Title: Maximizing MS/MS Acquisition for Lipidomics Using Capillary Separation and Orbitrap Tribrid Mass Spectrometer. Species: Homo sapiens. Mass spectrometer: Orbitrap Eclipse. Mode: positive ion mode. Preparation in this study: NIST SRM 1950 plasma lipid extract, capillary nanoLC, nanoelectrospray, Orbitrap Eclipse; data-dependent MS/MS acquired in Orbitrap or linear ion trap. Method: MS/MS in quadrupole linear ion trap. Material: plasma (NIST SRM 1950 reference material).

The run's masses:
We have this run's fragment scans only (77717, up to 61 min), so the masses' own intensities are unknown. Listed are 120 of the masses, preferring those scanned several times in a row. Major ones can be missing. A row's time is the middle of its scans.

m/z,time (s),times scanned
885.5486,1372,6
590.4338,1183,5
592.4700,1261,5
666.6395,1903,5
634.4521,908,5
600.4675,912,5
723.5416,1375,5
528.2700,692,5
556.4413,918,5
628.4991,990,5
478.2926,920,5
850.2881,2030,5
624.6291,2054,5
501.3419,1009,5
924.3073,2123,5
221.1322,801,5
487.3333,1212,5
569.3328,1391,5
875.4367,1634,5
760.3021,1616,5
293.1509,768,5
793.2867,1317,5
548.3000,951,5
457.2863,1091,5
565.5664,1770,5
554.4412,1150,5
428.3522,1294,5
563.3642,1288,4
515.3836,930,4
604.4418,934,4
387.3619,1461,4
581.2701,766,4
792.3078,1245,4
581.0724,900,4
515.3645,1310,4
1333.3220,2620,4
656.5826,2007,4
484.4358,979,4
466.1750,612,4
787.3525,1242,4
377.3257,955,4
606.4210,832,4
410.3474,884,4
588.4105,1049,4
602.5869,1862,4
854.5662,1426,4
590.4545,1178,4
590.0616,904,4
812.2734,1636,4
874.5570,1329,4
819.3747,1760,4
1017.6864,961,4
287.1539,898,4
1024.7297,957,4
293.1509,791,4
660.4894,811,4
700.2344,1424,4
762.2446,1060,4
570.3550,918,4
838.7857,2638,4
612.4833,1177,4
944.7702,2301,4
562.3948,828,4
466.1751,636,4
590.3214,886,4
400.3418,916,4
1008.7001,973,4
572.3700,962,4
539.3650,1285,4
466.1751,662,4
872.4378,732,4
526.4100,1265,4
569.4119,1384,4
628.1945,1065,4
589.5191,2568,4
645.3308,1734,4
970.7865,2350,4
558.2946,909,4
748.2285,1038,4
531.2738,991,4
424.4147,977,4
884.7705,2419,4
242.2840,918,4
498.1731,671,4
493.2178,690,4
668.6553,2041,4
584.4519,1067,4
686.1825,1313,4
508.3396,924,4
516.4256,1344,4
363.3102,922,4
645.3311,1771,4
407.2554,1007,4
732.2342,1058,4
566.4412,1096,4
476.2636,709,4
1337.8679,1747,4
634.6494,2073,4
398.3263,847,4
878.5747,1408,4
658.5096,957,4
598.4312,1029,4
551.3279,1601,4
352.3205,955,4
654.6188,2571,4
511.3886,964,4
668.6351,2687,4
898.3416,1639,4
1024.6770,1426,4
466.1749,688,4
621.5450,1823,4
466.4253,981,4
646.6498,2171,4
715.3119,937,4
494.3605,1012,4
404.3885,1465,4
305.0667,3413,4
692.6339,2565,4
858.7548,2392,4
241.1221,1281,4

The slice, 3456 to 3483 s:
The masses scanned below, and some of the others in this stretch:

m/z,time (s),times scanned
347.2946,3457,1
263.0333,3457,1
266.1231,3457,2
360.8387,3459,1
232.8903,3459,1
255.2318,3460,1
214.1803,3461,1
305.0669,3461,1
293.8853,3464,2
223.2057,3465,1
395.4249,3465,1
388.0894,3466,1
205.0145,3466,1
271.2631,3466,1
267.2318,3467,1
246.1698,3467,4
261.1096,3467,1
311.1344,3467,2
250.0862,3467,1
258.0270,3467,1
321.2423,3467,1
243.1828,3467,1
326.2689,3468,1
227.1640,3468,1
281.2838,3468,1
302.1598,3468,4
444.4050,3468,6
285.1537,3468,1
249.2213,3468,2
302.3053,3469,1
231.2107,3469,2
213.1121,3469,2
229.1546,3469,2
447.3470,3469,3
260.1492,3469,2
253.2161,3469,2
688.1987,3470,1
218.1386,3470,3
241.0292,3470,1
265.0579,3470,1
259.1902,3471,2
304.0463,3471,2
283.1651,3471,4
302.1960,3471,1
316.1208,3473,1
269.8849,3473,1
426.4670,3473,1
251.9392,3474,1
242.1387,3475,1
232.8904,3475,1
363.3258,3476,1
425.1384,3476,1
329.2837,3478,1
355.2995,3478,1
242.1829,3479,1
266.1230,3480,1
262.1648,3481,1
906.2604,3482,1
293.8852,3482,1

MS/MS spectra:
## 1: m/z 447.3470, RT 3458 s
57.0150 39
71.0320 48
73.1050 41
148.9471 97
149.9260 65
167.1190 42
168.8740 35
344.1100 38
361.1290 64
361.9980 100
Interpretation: Composition C28H47O4+; not identified further. This scan alone may not settle the call. Some main peaks are unassigned, so the spectrum may be mixed.

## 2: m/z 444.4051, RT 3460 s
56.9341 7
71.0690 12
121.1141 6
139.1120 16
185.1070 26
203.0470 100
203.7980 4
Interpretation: Composition C26H54NO4+; not identified further. This scan alone may not settle the call. Some main peaks are unassigned, so the spectrum may be mixed.

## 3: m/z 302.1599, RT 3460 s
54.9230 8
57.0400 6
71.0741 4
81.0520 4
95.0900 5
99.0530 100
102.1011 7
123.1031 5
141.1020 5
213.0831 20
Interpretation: Composition C14H24NO6+; not identified further. This scan alone may not settle the call.

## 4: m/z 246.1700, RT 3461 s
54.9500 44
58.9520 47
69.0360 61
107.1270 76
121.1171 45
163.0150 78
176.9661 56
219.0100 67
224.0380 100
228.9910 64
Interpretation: Ion formula probably C12H24NO4+. Some main peaks are unassigned, so the spectrum may be mixed.

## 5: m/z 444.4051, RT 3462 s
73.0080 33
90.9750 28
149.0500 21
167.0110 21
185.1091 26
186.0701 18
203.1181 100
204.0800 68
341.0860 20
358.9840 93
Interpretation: Ion formula probably C26H54NO4+. Some main peaks are unassigned, so the spectrum may be mixed.

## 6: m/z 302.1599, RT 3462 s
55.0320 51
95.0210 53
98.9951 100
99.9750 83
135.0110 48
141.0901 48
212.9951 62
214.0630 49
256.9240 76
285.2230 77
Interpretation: Ion formula probably C14H24NO6+. Some main peaks are unassigned, so the spectrum may be mixed.

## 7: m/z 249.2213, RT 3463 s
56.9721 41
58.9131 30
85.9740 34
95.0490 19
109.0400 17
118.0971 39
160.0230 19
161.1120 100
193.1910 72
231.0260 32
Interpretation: No annotation.

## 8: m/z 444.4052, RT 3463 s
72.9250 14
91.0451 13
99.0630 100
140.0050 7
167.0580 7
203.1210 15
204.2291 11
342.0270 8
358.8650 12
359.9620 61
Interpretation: Ion formula probably C26H54NO4+. This scan alone may not settle the call. Some main peaks are unassigned, so the spectrum may be mixed.

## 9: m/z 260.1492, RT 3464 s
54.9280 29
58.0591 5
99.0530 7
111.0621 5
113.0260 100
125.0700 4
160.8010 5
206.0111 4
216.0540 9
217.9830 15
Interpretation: Ion formula probably C12H22NO5+. Estimated probability 0.83.

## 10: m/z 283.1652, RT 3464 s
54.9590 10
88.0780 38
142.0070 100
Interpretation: Ion formula probably C14H23N2O4+. This scan alone may not settle the call. Some main peaks are unassigned, so the spectrum may be mixed.

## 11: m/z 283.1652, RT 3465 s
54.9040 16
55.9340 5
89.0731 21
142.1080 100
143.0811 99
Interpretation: Ion formula probably C14H23N2O4+. This scan alone may not settle the call. Some main peaks are unassigned, so the spectrum may be mixed.

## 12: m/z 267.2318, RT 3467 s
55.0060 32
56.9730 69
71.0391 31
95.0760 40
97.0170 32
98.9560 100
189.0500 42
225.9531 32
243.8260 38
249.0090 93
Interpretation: Ion formula probably C17H31O2+. Some main peaks are unassigned, so the spectrum may be mixed.

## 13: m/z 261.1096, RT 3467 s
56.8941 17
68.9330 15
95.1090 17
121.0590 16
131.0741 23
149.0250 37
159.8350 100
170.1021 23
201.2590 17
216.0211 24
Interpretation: Ion formula probably C13H18NaO4+. This ion alone may not settle the call. Some main peaks are unassigned, so the spectrum may be mixed.

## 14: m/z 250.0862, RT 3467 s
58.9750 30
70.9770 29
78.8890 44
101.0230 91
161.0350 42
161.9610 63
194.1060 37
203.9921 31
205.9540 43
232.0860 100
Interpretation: Not annotated.

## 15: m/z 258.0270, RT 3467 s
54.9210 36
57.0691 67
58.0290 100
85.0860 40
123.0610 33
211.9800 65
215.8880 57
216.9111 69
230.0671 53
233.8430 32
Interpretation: Unknown.

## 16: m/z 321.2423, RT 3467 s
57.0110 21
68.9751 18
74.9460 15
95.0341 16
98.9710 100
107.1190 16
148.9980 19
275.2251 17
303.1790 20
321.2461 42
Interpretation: Ion formula probably C20H33O3+. Some main peaks are unassigned, so the spectrum may be mixed.

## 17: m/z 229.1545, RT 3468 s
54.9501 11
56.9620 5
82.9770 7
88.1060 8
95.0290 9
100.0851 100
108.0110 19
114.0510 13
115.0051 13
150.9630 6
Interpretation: Ion formula probably C11H21N2O3+. This scan alone may not settle the call.

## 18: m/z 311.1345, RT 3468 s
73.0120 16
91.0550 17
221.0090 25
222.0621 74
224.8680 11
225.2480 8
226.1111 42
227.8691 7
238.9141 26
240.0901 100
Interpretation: Reads as siloxane background ion. This scan alone may not settle the call. Estimated probability 0.93.

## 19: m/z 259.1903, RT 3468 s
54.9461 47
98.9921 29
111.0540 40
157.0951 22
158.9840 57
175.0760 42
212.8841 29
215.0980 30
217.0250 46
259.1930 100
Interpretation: Not annotated.

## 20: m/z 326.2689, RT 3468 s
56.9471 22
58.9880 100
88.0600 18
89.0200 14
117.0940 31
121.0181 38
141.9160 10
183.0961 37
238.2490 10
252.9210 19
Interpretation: Ion formula probably C19H36NO3+. Some main peaks are unassigned, so the spectrum may be mixed.

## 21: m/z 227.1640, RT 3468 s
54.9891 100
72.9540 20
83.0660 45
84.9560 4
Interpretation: Composition C13H23O3+; not identified further. This scan alone may not settle the call. Some main peaks are unassigned, so the spectrum may be mixed.

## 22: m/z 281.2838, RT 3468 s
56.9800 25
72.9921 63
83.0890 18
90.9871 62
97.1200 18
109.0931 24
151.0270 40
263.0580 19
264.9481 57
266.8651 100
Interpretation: Not annotated.

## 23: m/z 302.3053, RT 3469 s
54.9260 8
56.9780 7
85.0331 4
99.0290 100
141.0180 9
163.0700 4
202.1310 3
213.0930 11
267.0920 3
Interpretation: Ion formula probably C18H40NO2+. Some main peaks are unassigned, so the spectrum may be mixed.

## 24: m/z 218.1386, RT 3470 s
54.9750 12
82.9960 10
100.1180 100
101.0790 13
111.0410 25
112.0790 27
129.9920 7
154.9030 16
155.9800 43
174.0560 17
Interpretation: Ion formula probably C10H20NO4+. Some main peaks are unassigned, so the spectrum may be mixed.

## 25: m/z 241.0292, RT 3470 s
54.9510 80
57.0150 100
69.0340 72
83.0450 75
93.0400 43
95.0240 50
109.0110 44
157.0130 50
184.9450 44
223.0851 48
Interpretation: No annotation.

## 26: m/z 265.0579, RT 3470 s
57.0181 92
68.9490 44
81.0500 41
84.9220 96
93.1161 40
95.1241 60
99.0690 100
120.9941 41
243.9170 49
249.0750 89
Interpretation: No annotation.

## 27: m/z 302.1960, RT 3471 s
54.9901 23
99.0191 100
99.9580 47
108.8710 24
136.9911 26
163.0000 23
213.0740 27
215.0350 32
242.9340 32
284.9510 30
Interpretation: Unknown.

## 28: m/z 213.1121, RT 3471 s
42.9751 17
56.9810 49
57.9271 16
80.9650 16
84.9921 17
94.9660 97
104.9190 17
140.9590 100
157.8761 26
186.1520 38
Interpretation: Ion formula probably C11H17O4+. Some main peaks are unassigned, so the spectrum may be mixed.

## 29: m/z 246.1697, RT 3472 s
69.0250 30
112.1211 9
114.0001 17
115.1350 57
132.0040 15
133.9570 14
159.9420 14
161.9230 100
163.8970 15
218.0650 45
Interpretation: Ion formula probably C12H24NO4+. This scan alone may not settle the call. Some main peaks are unassigned, so the spectrum may be mixed.

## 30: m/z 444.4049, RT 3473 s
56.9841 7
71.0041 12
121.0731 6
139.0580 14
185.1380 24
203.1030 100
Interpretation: Ion formula probably C26H54NO4+. Some main peaks are unassigned, so the spectrum may be mixed.

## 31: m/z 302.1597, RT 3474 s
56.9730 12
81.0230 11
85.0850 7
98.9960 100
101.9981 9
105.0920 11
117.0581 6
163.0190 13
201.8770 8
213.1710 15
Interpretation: Composition C14H24NO6+; not identified further. This scan alone may not settle the call.

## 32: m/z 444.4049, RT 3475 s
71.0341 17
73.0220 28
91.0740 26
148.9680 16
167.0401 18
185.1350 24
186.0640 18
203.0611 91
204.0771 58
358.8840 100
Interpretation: Ion formula probably C26H54NO4+. Some main peaks are unassigned, so the spectrum may be mixed.

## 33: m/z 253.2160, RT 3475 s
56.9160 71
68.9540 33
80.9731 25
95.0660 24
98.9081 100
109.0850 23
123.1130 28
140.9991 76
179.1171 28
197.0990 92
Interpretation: No annotation.

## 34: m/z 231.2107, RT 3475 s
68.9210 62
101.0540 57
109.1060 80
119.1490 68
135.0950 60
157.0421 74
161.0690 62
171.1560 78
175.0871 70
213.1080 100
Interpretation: No confident match or formula.

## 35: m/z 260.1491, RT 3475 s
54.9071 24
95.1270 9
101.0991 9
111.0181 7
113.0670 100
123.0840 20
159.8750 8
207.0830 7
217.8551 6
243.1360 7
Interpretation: Composition C12H22NO5+; not identified further. This scan alone may not settle the call.

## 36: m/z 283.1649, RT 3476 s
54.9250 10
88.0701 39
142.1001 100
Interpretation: Ion formula probably C14H23N2O4+. This scan alone may not settle the call.

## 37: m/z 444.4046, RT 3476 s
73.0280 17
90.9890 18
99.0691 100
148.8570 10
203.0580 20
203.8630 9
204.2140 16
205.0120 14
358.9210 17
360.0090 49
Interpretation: Ion formula probably C26H54NO4+. This scan alone may not settle the call.

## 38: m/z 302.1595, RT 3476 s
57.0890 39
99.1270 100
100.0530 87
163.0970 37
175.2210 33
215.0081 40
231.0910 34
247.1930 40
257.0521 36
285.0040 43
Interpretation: Composition C14H24NO6+; not identified further. This scan alone may not settle the call. Some main peaks are unassigned, so the spectrum may be mixed.

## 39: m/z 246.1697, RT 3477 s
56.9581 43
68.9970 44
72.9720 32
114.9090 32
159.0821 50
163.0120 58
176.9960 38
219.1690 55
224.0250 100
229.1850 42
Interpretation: Ion formula probably C12H24NO4+. Some main peaks are unassigned, so the spectrum may be mixed.

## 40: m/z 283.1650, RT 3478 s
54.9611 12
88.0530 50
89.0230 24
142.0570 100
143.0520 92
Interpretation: Ion formula probably C14H23N2O4+. This scan alone may not settle the call. Some main peaks are unassigned, so the spectrum may be mixed.

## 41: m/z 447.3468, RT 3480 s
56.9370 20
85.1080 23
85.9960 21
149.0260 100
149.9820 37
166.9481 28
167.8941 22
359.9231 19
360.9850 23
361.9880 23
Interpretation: Ion formula probably C28H47O4+. Some main peaks are unassigned, so the spectrum may be mixed.

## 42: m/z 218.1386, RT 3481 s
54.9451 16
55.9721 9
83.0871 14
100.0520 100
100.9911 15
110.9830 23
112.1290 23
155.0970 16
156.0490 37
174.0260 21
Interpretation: Ion formula probably C10H20NO4+. Some main peaks are unassigned, so the spectrum may be mixed.

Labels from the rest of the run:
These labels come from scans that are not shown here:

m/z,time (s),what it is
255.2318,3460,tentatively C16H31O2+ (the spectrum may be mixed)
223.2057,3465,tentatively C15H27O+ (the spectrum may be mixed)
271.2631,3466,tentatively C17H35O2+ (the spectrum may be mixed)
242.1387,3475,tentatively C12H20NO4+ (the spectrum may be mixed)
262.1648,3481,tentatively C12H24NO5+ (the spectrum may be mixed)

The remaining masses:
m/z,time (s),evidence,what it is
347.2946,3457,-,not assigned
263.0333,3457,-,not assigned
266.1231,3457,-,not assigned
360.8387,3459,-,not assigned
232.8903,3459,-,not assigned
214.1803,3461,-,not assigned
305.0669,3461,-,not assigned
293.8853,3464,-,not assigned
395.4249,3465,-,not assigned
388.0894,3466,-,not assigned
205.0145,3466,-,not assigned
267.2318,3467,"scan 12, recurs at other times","tentatively C17H31O2+ (the spectrum may be mixed) (perhaps background, or a peak's tail)"
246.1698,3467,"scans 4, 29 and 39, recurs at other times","tentatively C12H24NO4+ (the spectrum may be mixed) (perhaps background, or a peak's tail)"
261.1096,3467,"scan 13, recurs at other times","tentatively C13H18NaO4+ (the spectrum may be mixed) (perhaps background, or a peak's tail)"
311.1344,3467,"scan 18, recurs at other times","probably a siloxane background ion (perhaps background, or a peak's tail)"
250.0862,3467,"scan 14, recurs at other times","not assigned (perhaps background, or a peak's tail)"
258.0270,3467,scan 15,not assigned
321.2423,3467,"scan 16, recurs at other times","tentatively C20H33O3+ (the spectrum may be mixed) (perhaps background, or a peak's tail)"
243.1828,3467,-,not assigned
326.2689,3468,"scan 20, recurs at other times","tentatively C19H36NO3+ (the spectrum may be mixed) (perhaps background, or a peak's tail)"
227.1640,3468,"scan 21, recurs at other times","probably C13H23O3+ (the spectrum may be mixed) (perhaps background, or a peak's tail)"
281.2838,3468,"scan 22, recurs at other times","not assigned (perhaps background, or a peak's tail)"
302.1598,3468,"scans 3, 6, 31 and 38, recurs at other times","probably C14H24NO6+ (perhaps background, or a peak's tail)"
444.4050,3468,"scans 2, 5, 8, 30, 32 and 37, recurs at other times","probably C26H54NO4+ (the spectrum may be mixed) (perhaps background, or a peak's tail)"
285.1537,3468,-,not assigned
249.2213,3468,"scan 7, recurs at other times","not assigned (perhaps background, or a peak's tail)"
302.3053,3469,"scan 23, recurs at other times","tentatively C18H40NO2+ (the spectrum may be mixed) (perhaps background, or a peak's tail)"
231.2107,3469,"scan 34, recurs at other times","not assigned (perhaps background, or a peak's tail)"
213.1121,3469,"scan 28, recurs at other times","tentatively C11H17O4+ (the spectrum may be mixed) (perhaps background, or a peak's tail)"
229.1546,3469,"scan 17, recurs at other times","tentatively C11H21N2O3+ (perhaps background, or a peak's tail)"
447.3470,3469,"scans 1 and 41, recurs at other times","probably C28H47O4+ (the spectrum may be mixed) (perhaps background, or a peak's tail)"
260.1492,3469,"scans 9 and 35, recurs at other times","tentatively C12H22NO5+ (perhaps background, or a peak's tail)"
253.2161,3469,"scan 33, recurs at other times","not assigned (perhaps background, or a peak's tail)"
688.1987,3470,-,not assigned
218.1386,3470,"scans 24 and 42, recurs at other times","tentatively C10H20NO4+ (the spectrum may be mixed) (perhaps background, or a peak's tail)"
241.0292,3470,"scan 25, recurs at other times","not assigned (perhaps background, or a peak's tail)"
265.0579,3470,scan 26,not assigned
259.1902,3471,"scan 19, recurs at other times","not assigned (perhaps background, or a peak's tail)"
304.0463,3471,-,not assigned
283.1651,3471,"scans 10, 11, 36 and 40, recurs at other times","tentatively C14H23N2O4+ (the spectrum may be mixed) (perhaps background, or a peak's tail)"
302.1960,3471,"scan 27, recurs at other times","not assigned (perhaps background, or a peak's tail)"
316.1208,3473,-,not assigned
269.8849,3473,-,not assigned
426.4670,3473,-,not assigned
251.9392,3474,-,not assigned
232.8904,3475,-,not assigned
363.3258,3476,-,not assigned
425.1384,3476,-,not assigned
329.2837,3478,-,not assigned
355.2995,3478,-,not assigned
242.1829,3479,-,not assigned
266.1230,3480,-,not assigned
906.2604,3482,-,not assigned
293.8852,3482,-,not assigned